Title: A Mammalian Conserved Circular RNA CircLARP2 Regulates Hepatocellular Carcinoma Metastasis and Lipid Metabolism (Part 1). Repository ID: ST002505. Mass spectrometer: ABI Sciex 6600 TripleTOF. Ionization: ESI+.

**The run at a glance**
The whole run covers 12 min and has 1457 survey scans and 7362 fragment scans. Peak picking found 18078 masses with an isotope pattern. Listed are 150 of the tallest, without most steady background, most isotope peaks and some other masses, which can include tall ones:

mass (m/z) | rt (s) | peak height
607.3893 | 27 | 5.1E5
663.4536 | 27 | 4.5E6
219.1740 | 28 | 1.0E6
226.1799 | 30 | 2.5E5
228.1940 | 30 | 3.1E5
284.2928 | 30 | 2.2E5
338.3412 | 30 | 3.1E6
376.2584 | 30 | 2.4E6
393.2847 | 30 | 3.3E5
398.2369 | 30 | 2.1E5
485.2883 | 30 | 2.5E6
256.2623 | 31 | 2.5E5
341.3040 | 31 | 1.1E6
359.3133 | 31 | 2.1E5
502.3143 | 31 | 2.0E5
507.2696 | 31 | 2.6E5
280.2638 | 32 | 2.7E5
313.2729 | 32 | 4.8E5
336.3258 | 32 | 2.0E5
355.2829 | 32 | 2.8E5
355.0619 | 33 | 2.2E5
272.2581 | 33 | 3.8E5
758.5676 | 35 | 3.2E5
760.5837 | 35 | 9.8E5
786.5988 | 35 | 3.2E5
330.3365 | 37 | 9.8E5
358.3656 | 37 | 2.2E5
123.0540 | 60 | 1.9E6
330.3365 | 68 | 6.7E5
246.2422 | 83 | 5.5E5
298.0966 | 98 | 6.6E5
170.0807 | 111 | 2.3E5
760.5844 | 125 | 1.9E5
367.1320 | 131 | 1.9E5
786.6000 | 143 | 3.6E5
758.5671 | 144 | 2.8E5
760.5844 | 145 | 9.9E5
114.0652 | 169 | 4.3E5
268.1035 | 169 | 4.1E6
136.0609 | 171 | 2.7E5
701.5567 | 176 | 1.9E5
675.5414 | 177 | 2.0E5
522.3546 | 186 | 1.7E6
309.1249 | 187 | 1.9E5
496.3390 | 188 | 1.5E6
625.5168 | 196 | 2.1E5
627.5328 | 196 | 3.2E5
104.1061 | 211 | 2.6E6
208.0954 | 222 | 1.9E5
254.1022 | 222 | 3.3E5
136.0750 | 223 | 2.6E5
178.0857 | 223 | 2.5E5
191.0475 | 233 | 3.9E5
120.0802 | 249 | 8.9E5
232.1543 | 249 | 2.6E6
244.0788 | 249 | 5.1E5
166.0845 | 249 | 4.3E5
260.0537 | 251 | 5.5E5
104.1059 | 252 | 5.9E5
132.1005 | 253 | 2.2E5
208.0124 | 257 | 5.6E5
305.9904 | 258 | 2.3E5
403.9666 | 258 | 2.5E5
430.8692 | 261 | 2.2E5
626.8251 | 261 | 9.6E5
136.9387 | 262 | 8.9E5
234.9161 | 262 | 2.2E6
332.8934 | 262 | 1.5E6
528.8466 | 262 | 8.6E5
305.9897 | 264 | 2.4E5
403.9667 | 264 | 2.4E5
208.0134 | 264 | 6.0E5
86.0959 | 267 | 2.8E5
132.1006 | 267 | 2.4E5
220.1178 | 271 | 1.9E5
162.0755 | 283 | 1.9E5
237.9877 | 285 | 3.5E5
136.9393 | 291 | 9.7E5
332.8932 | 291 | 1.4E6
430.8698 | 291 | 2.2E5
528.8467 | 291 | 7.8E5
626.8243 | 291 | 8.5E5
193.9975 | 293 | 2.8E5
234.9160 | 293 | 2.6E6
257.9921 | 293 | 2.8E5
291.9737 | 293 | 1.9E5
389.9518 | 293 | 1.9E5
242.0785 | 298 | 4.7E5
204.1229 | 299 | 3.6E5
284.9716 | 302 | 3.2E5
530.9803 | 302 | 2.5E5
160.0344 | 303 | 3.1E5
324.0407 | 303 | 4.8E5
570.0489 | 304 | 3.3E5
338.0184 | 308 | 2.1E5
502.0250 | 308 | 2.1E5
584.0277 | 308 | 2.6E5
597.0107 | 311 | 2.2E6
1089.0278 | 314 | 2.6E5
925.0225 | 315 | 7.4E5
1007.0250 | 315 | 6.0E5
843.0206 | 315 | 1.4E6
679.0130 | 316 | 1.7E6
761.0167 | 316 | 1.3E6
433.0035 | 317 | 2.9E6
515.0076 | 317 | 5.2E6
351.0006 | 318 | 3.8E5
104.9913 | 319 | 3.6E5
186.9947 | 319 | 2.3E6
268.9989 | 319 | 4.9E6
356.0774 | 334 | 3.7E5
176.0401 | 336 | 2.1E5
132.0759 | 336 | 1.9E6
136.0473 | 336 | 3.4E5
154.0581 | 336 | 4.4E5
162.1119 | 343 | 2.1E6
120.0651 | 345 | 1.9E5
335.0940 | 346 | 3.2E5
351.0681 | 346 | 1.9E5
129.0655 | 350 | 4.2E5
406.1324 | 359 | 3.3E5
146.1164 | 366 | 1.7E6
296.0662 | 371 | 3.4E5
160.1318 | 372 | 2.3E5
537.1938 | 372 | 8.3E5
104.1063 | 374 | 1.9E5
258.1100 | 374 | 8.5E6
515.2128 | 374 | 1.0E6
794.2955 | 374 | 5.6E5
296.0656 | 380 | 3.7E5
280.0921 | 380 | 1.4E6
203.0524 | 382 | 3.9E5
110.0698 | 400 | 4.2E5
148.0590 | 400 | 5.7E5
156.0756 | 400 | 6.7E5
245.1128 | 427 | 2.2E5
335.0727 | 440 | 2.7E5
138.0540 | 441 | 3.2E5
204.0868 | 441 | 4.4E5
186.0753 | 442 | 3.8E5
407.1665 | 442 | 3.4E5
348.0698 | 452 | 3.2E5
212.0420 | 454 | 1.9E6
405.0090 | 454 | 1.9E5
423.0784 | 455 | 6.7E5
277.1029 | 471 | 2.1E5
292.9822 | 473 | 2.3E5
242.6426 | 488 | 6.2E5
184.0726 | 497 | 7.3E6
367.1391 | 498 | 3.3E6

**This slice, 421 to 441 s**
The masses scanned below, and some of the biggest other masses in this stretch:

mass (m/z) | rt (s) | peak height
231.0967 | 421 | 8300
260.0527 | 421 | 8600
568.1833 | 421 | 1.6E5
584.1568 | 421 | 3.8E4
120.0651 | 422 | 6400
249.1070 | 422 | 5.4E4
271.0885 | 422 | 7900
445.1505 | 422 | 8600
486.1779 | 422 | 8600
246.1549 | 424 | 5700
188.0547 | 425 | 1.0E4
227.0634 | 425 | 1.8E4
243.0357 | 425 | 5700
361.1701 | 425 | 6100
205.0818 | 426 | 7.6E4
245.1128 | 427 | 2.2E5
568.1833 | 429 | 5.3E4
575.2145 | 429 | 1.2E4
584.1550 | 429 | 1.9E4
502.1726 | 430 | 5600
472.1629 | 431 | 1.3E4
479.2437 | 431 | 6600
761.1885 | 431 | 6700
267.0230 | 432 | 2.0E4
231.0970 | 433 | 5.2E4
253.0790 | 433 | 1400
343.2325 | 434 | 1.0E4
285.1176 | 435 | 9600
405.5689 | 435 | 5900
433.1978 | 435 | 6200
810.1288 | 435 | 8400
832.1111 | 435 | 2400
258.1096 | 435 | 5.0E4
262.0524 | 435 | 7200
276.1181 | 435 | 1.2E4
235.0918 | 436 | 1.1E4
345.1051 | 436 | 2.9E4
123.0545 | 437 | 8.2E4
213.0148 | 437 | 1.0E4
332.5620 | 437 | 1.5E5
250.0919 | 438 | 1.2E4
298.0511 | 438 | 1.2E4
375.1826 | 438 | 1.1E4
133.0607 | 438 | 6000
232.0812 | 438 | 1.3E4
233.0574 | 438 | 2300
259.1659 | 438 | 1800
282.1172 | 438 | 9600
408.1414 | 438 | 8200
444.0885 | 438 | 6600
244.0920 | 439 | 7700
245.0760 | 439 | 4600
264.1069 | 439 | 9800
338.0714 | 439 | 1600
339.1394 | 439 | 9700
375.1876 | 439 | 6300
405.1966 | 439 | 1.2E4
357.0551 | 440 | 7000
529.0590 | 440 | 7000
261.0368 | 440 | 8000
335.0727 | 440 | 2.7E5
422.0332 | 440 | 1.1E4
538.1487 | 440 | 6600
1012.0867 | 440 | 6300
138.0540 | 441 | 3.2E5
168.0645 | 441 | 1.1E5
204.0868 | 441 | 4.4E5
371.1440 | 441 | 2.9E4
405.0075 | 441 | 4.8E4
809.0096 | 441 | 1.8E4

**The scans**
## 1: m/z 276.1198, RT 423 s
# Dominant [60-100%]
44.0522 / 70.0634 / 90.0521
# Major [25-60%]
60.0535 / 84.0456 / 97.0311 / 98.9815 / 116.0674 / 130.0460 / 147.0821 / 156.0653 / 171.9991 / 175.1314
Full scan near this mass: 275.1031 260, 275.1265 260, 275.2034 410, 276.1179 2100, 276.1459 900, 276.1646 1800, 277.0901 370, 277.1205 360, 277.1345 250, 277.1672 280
Composition C10H18N3O6+; not identified further. This scan alone may not settle the call. The spectrum may be mixed.

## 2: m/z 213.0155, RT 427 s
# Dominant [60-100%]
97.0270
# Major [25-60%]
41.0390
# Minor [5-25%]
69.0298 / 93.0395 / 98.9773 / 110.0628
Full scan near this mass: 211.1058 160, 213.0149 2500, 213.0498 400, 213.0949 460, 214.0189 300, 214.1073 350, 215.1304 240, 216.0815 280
Best ion formula, uncertain: C5H10O7P+. Estimated probability 0.56.
Fragment ions: m/z 97.0270 C5H5O2+ | m/z 41.0390 C3H5+
Structure candidates for C5H11O8P [M+H-H2O]+, most likely first: Ribose-5-phosphate, O=CC(O)C(O)C(O)COP(=O)(O)O: 0.26 | Ribose 5-phosphate, O=P(O)(O)OCC1OC(O)C(O)C1O: 0.07 | none of these: 0.67

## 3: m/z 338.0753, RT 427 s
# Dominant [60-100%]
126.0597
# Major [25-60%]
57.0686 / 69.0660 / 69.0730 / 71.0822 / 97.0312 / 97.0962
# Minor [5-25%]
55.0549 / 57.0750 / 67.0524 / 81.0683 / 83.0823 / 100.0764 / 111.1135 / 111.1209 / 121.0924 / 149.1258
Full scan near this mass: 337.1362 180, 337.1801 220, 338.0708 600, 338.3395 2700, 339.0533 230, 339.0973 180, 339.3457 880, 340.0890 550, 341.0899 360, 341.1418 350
By mass alone: 57.0686 C4H9+, 55.0549 C4H7+. No confident formula. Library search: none.

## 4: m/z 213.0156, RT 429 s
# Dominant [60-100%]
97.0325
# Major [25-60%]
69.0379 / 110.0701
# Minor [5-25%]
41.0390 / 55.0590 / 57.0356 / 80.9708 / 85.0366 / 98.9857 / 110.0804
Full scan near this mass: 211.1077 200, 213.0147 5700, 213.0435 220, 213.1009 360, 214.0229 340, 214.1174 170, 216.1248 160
Composition C5H10O7P+; not identified further. Much of the strong signal is not assigned to this ion.

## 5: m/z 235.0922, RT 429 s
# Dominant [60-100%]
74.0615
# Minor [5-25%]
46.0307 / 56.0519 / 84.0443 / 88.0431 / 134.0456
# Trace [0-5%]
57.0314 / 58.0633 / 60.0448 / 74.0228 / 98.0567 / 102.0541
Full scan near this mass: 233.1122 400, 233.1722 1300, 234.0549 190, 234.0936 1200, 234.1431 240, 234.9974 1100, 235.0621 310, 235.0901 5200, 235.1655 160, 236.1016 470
Likely formula C8H14N2O6 ([M+H]+, ion C8H15N2O6+). Estimated probability 0.98. Class: Carboxylic acids and derivatives.
Fragment ions: m/z 134.0456 C4H8NO4+ | m/z 102.0541 C4H8NO2+ | m/z 84.0443 C4H6NO+ | m/z 74.0615 C3H8NO+ | m/z 74.0228 C2H4NO2+ | m/z 60.0448 C2H6NO+
Structure candidates for C8H14N2O6 [M+H]+, most likely first: Thr-Asp, CC(O)C(N)C(=O)NC(CC(=O)O)C(=O)O: 0.43 | none of these: 0.57

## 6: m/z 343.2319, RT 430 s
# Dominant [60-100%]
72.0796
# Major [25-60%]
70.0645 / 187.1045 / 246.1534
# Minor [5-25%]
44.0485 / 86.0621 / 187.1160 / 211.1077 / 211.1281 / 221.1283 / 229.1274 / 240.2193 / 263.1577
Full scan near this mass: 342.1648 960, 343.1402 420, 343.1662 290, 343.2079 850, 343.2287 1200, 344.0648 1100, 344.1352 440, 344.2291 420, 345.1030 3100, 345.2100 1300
By mass alone: 72.0796 C4H10N+, 70.0645 C4H8N+, 44.0485 C2H6N+. Commonly read as 70.0645 (proline immonium), though other structures fit. No confident formula. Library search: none. The spectrum may be mixed.

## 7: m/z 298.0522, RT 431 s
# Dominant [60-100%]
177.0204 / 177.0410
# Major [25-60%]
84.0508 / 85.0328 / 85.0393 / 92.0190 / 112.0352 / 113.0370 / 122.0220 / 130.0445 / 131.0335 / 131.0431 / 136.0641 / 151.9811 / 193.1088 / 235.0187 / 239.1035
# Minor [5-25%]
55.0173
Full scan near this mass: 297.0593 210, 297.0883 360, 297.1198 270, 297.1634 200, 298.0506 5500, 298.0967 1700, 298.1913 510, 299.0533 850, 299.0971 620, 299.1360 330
Likely Cystinylglycine, NC(CSSCC(N)C(=O)NCC(=O)O)C(=O)O or a close isomer (C8H15N3O5S2, [M+H]+). Estimated probability 0.77. Class: Carboxylic acids and derivatives. This scan alone may not settle the call.
Fragment ions: m/z 235.0187 C7H11N2O3S2+ | m/z 177.0410 C7H13OS2+ | m/z 177.0204 C6H9O4S+ | m/z 131.0335 C5H7O4+ | m/z 85.0393 C3H5N2O+ | m/z 55.0173 C3H3O+

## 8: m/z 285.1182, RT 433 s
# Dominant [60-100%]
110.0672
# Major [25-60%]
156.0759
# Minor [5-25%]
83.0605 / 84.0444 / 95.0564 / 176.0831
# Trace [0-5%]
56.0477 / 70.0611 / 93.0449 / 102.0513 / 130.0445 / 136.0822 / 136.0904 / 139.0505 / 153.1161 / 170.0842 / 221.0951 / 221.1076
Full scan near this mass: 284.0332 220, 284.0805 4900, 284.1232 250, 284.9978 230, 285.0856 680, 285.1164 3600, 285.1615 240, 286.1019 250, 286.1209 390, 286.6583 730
Best ion formula, uncertain: C11H17N4O5+. The call may need more than this one scan.

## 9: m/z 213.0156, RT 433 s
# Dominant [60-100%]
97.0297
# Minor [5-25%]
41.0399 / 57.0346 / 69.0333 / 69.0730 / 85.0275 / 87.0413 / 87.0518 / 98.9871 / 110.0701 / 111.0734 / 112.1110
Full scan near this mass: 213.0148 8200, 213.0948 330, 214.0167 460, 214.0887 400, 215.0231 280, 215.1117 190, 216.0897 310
Composition C5H10O7P+; not identified further. Estimated probability 0.99.
Fragment ions: m/z 97.0297 C5H5O2+ | m/z 85.0275 C4H5O2+ | m/z 69.0333 C4H5O+ | m/z 57.0346 C3H5O+ | m/z 41.0399 C3H5+

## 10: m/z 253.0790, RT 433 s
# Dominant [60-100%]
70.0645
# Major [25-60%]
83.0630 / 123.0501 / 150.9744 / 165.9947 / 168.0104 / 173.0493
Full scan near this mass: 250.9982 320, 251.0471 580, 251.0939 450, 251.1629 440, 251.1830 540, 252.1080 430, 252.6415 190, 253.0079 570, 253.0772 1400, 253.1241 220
Best ion formula, uncertain: C9H14N2NaO5+. Another ion of the same compound would help confirm this.

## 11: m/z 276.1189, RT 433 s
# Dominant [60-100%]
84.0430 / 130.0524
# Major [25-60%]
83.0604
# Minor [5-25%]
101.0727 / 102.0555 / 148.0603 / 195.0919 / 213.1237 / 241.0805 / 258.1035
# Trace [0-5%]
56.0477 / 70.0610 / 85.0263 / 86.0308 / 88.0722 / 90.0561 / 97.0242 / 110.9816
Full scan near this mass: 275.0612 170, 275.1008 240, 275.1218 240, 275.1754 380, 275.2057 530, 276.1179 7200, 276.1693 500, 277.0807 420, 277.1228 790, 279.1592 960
Composition C10H18N3O6+; not identified further. Estimated probability 1.00. Class: Carboxylic acids and derivatives.
Fragment ions: m/z 241.0805 C10H13N2O5+ | m/z 148.0603 C5H10NO4+ | m/z 102.0555 C4H8NO2+ | m/z 90.0561 C3H8NO2+ | m/z 84.0430 C4H6NO+ | m/z 83.0604 C4H7N2+

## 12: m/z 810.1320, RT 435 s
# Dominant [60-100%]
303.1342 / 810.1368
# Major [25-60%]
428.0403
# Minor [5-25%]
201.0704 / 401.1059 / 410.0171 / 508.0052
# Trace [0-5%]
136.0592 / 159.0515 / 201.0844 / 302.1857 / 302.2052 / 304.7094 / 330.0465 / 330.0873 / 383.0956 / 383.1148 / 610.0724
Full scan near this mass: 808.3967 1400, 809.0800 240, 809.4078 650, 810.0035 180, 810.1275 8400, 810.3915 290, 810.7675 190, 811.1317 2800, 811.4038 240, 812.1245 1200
Composition C23H39N7O17P3S+; not identified further. Estimated probability 1.00. Class: Fatty Acyls.

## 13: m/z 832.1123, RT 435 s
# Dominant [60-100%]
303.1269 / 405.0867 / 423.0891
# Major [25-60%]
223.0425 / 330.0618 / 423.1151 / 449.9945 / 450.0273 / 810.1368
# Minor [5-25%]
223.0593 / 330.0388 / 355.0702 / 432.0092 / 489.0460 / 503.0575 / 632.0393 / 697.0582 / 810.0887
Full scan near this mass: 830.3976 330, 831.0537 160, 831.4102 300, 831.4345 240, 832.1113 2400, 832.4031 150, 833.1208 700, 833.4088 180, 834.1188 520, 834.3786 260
Likely Acetyl-CoA, CC(=O)SCCNC(=O)CCNC(=O)C(O)C(C)(C)COP(=O)(O)OP(=O)(O)OCC1OC(n2cnc3c(N)ncnc32)C(O)C1OP(=O)(O)O (C23H38N7O17P3S, [M+Na]+). This scan alone may not settle the call. Estimated probability 0.74.
Structure candidates for C23H38N7O17P3S [M+Na]+, most likely first: Acetyl-CoA, CC(=O)SCCNC(=O)CCNC(=O)C(O)C(C)(C)COP(=O)(O)OP(=O)(O)OCC1OC(n2cnc3c(N)ncnc32)C(O)C1OP(=O)(O)O: 0.74 | CC(=O)SCCNC(=O)CCNC(=O)C(O)C(C)(C)COP(=O)(O)OP(=O)(O)OCC1OC(n2cnc3c(N)ncnc32)C(OP(=O)(O)O)C1O: 0.05 | CC(C)(COP(=O)(O)OP(=O)(O)OCC1OC(n2cnc3c(N)ncnc32)C(O)C1OP(=O)(O)O)C(O)C(=O)NCCC(=O)NCCSCC=O: 0.04 | none of these: 0.17

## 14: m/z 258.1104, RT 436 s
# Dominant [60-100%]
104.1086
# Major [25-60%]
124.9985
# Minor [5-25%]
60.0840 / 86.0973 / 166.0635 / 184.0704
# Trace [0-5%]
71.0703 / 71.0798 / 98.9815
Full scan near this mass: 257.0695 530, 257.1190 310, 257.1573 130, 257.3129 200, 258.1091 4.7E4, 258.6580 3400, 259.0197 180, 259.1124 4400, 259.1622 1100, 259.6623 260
Best ion formula, uncertain: C8H21NO6P+. The call may need more than this one scan. Much of the strong signal is not assigned to this ion.

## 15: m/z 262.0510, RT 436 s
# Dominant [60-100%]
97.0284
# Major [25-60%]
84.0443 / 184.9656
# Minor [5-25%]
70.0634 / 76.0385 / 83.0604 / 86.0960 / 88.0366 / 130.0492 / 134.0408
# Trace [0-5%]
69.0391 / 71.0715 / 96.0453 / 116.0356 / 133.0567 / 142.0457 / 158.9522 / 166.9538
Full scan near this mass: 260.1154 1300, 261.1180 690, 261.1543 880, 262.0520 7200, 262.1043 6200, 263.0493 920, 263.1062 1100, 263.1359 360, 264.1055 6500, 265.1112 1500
By mass alone: 83.0604 C4H7N2+, 76.0385 C2H6NO2+. No confident formula. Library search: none.

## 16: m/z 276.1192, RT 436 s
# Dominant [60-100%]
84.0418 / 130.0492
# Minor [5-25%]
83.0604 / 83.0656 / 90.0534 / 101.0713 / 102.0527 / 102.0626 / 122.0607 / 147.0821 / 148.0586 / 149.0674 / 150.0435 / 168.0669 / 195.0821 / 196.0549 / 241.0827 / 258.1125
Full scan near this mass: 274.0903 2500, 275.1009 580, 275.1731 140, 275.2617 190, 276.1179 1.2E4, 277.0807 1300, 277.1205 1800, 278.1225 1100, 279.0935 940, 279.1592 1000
Composition C10H18N3O6+; not identified further. Estimated probability 1.00. Class: Carboxylic acids and derivatives.
Fragment ions: m/z 241.0827 C10H13N2O5+ | m/z 196.0549 C4H10N3O6+ | m/z 168.0669 C8H10NO3+ | m/z 130.0492 C5H8NO3+ | m/z 122.0607 C7H8NO+ | m/z 101.0713 C4H9N2O+ | m/z 90.0534 C3H8NO2+ | m/z 83.0604 C4H7N2+

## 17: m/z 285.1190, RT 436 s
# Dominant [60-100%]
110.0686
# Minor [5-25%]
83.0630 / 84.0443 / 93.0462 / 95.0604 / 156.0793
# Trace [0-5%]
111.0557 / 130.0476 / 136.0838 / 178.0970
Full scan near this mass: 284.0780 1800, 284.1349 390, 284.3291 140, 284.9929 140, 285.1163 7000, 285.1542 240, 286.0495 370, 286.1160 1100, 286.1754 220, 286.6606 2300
Likely formula C11H16N4O5 ([M+H]+, ion C11H17N4O5+).

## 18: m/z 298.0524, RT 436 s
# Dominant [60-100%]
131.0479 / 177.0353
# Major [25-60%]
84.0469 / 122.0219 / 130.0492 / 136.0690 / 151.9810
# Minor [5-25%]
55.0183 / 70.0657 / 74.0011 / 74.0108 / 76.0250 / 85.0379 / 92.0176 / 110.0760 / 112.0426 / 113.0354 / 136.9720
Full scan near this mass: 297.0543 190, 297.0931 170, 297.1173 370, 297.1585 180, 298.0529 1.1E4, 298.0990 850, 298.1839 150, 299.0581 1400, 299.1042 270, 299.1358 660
Composition C8H16N3O5S2+; not identified further. Estimated probability 1.00. Class: Carboxylic acids and derivatives.
Fragment ions: m/z 136.9720 C3H5O2S2+ | m/z 130.0492 C5H8NO3+ | m/z 113.0354 C4H5N2O2+ | m/z 92.0176 C2H6NOS+ | m/z 70.0657 C4H8N+ | m/z 55.0183 C3H3O+

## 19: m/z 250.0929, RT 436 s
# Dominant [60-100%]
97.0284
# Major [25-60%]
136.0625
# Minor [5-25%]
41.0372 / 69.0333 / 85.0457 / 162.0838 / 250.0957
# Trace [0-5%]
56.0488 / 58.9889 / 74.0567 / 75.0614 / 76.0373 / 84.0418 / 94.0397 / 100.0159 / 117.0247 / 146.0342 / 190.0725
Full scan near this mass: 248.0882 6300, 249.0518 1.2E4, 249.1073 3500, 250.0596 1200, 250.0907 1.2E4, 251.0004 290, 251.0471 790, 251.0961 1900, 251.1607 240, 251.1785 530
Composition C10H12N5O3+; not identified further. Estimated probability 0.99.
Fragment ions: m/z 250.0957 C10H12N5O3+ (precursor) | m/z 190.0725 C8H8N5O+ | m/z 146.0342 C7H4N3O+ | m/z 136.0625 C5H6N5+ | m/z 97.0284 C5H5O2+ | m/z 69.0333 C4H5O+ | m/z 41.0372 C3H5+

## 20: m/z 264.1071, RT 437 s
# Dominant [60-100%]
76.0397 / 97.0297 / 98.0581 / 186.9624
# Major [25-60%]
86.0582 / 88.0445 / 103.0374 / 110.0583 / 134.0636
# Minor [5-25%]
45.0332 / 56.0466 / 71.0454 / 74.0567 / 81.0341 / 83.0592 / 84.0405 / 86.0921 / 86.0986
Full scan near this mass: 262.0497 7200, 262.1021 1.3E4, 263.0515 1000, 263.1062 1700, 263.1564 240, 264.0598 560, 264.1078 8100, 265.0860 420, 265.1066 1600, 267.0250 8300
By mass alone: 103.0374 C4H7O3+, 97.0297 C5H5O2+, 76.0397 C2H6NO2+, 45.0332 C2H5O+. No confident formula. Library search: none.

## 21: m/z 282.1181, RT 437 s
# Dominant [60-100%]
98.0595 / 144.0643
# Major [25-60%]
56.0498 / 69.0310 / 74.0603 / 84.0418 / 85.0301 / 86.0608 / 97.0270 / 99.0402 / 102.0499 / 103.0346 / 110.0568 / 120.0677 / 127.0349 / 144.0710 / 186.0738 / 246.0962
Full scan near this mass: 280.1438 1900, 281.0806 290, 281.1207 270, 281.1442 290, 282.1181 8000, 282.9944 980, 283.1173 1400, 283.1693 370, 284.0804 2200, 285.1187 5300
Losses from the precursor: 2 H2O to 246.0962. By mass alone: 86.0608 C4H8NO+, 74.0603 C3H8NO+, 56.0498 C3H6N+. No confident formula. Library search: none.

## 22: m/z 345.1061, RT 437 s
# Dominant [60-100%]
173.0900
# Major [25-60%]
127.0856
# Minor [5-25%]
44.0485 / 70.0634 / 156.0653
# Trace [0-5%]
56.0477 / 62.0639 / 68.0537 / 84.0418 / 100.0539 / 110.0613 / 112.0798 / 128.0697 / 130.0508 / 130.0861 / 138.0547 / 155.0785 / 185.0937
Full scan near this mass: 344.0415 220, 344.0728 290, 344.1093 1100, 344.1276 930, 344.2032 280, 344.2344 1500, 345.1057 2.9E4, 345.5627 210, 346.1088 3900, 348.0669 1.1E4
Likely formula C10H21N2O9P ([M+H]+, ion C10H22N2O9P+). Much of the strong signal is not assigned to this ion.

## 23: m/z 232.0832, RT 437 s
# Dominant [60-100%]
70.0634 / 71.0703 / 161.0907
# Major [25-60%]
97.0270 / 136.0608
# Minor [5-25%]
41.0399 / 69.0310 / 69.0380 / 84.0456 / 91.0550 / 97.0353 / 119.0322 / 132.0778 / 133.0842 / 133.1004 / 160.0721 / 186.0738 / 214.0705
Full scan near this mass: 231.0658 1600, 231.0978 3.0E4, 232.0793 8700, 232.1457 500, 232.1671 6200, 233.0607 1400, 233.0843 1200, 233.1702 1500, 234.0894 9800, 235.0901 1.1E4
Best ion formula, uncertain: C10H10N5O2+. Another ion of the same compound would help confirm this. Much of the strong signal is not assigned to this ion.

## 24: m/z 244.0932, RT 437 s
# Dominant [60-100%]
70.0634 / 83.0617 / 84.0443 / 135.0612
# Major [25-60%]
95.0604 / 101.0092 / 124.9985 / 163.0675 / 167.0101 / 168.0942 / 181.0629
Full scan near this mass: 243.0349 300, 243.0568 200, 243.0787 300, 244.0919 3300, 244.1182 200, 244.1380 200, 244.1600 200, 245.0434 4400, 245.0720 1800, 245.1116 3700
Composition C9H14N3O5+; not identified further. Another ion of the same compound would help confirm this. Estimated probability 0.92.
Fragment ions: m/z 124.9985 C4HN2O3+ | m/z 95.0604 C5H7N2+ | m/z 84.0443 C4H6NO+ | m/z 83.0617 C4H7N2+

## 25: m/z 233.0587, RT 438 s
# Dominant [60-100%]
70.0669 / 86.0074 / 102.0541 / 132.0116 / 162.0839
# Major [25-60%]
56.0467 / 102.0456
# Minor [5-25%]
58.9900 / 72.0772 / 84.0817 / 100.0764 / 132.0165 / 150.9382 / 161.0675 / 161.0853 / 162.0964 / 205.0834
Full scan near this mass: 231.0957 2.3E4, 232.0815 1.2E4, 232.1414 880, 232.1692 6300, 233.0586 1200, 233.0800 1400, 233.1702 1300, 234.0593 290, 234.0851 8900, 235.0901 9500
Best ion formula, uncertain: C8H13N2O4S+. Another ion of the same compound would help confirm this. Estimated probability 0.70. The spectrum may be mixed.
Fragment ions: m/z 132.0116 C4H6NO2S+ | m/z 102.0541 C4H8NO2+ | m/z 100.0764 C5H10NO+ | m/z 86.0074 C3H4NS+ | m/z 84.0817 C5H10N+

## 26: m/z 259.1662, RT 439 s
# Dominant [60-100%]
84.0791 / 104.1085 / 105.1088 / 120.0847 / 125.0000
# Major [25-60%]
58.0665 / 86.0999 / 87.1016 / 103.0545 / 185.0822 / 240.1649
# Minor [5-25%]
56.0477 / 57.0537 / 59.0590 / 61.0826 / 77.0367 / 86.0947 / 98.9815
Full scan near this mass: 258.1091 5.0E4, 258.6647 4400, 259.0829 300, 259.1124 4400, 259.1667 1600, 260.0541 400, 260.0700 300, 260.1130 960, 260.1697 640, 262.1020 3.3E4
By mass alone: 104.1085 C5H14NO+, 84.0791 C5H10N+, 59.0590 C2H7N2+, 58.0665 C3H8N+. Commonly read as 104.1085 (choline), 84.0791 (lysine or pipecolate immonium), though other structures fit. No confident formula. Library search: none. The spectrum may be mixed.

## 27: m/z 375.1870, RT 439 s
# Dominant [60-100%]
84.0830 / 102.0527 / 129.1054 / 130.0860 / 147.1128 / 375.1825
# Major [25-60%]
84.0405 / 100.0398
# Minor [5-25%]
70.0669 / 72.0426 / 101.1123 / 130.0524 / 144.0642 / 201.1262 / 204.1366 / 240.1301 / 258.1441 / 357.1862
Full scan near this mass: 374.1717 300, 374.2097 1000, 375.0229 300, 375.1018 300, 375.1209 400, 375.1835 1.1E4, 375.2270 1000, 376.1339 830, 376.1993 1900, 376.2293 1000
Likely formula C15H26N4O7 ([M+H]+, ion C15H27N4O7+). Estimated probability 0.74.
Fragment ions: m/z 258.1441 C11H20N3O4+ | m/z 147.1128 C6H15N2O2+ | m/z 130.0860 C6H12NO2+ | m/z 100.0398 C4H6NO2+

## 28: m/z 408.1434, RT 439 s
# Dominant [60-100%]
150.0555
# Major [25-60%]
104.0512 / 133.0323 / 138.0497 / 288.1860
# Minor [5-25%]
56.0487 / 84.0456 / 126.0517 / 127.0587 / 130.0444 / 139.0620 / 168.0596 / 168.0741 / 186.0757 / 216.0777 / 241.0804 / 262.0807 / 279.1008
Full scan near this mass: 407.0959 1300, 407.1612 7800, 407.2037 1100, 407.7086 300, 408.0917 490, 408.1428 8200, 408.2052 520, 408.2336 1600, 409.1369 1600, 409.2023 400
Best ion formula, uncertain: C15H26N3O8S+. This scan alone may not settle the call. Estimated probability 0.72.
Fragment ions: m/z 279.1008 C10H19N2O5S+ | m/z 262.0807 C12H12N3O4+ | m/z 216.0777 C11H10N3O2+ | m/z 186.0757 C8H12NO4+ | m/z 168.0596 C7H10N3S+ | m/z 150.0555 C8H8NO2+ | m/z 133.0323 C5H9O2S+ | m/z 127.0587 C7H11S+ | m/z 104.0512 C4H10NS+ | m/z 84.0456 C4H6NO+ | m/z 56.0487 C3H6N+
Structure candidates for C15H25N3O8S [M+H]+, most likely first: gamma-Glutamyl-gamma-glutamyl-methionine, CSCCC(NC(=O)CCC(NC(=O)CCC(N)C(=O)O)C(=O)O)C(=O)O: 0.20 | CSCCC(NC(=O)C(CCC(=O)O)NC(=O)CCC(N)C(=O)O)C(=O)O (in silico): 0.04 | none of these: 0.76

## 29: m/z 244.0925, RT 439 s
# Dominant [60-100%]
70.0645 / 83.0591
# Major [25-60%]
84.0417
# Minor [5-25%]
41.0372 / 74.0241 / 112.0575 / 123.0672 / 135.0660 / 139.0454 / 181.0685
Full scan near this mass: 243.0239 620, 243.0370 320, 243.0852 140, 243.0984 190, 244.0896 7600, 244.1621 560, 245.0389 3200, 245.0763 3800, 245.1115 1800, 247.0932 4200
Composition C9H14N3O5+; not identified further. Another ion of the same compound would help confirm this. Estimated probability 0.96.
Fragment ions: m/z 135.0660 C5H11O4+ | m/z 83.0591 C4H7N2+ | m/z 74.0241 C2H4NO2+ | m/z 70.0645 C4H8N+ | m/z 41.0372 C3H5+

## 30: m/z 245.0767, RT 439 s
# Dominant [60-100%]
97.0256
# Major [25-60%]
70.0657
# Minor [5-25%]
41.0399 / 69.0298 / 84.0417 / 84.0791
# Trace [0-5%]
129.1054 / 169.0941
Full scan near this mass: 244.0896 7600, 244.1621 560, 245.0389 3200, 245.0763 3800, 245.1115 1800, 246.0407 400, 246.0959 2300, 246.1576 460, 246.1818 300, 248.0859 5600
Composition C9H13N2O6+; not identified further. Another ion of the same compound would help confirm this. Much of the strong signal is not assigned to this ion. The spectrum may be mixed.

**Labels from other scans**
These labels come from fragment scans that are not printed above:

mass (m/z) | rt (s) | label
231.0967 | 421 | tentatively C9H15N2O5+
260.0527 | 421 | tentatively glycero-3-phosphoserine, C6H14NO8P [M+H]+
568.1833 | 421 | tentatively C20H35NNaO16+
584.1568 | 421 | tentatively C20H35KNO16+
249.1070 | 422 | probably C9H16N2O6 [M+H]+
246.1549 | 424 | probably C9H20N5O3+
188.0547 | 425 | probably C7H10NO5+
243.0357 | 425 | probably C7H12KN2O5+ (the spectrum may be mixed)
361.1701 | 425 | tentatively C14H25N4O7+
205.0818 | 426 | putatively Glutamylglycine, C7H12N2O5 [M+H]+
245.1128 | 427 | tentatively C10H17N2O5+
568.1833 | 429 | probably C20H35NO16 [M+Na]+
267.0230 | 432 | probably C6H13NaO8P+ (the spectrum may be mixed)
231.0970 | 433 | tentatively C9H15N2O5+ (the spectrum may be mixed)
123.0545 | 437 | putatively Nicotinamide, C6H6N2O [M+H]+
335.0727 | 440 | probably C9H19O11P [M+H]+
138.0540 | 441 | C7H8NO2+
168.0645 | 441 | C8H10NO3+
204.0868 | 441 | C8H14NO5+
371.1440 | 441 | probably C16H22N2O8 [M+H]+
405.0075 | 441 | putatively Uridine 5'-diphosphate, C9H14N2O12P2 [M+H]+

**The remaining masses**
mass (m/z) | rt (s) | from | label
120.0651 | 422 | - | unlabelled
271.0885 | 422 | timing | probably [M+Na]+ of the molecule that gives 249.1070 (C9H16N2O6)
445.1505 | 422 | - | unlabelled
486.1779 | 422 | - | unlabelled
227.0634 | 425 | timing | probably [M+Na]+ of the molecule that gives 205.0818 (putatively Glutamylglycine)
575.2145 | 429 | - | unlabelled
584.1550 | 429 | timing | probably [M+K]+ of the molecule that gives 568.1833 (C20H35NO16)
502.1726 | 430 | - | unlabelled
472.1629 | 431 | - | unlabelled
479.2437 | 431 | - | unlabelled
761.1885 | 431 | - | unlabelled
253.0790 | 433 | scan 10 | tentatively C9H14N2NaO5+
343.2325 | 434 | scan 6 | unlabelled
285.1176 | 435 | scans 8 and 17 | probably C11H16N4O5 [M+H]+
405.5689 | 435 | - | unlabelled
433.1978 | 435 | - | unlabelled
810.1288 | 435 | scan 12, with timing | probably [M+H]+ of the molecule that gives 832.1111 (likely Acetyl-CoA)
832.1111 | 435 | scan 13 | likely Acetyl-CoA, C23H38N7O17P3S [M+Na]+
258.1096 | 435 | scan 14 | tentatively C8H21NO6P+ (the spectrum may be mixed)
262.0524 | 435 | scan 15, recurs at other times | unlabelled (perhaps background, or a peak's tail)
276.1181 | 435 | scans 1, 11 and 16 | probably C10H18N3O6+ (the spectrum may be mixed)
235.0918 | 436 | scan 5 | probably C8H14N2O6 [M+H]+
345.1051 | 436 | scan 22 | probably C10H21N2O9P [M+H]+ (the spectrum may be mixed)
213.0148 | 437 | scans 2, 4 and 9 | tentatively C5H10O7P+
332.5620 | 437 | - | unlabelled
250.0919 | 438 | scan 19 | C10H12N5O3+
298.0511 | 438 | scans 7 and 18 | likely Cystinylglycine or an isomer, C8H15N3O5S2 [M+H]+
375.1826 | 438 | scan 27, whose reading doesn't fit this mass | unlabelled
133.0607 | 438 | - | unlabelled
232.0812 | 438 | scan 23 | tentatively C10H10N5O2+ (the spectrum may be mixed)
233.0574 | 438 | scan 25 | tentatively C8H13N2O4S+ (the spectrum may be mixed)
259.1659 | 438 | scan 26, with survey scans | probably an isotope peak of 258.6618
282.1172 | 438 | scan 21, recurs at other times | unlabelled (perhaps background, or a peak's tail)
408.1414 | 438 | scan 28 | tentatively C15H26N3O8S+
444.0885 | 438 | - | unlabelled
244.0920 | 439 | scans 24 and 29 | probably C9H14N3O5+
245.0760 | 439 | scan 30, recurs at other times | probably C9H13N2O6+ (the spectrum may be mixed) (perhaps background, or a peak's tail)
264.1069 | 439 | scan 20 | unlabelled
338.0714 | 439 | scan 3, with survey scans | probably an isotope peak of 335.0727
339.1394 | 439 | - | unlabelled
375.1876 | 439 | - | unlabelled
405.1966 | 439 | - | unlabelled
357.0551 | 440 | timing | probably [M+Na]+ of the molecule that gives 335.0727 (C9H19O11P)
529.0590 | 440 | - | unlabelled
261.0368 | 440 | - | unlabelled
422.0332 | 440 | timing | probably [M+NH4]+ of the molecule that gives 405.0075 (putatively Uridine 5'-diphosphate)
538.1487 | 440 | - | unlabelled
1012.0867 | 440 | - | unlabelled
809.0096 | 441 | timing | probably [2M+H]+ of the molecule that gives 405.0075 (putatively Uridine 5'-diphosphate)

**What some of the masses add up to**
- At 422 s, 2 masses probably come from one molecule, C9H16N2O6: 249.1070 [M+H]+ and 271.0885 [M+Na]+.
- At 426 s, 2 masses probably come from one molecule, putatively Glutamylglycine (C7H12N2O5): 205.0818 [M+H]+ and 227.0634 [M+Na]+.
- At 429 s, 2 masses probably come from one molecule, C20H35NO16: 568.1833 [M+Na]+ and 584.1550 [M+K]+.
- At 435 s, 2 masses probably come from one molecule, likely Acetyl-CoA (C23H38N7O17P3S): 832.1111 [M+Na]+ and 810.1288 [M+H]+.
- At 440 s, 2 masses probably come from one molecule, C9H19O11P: 335.0727 [M+H]+ and 357.0551 [M+Na]+.
- At 441 s, 3 masses probably come from one molecule, putatively Uridine 5'-diphosphate (C9H14N2O12P2): 405.0075 [M+H]+, 422.0332 [M+NH4]+ and 809.0096 [2M+H]+.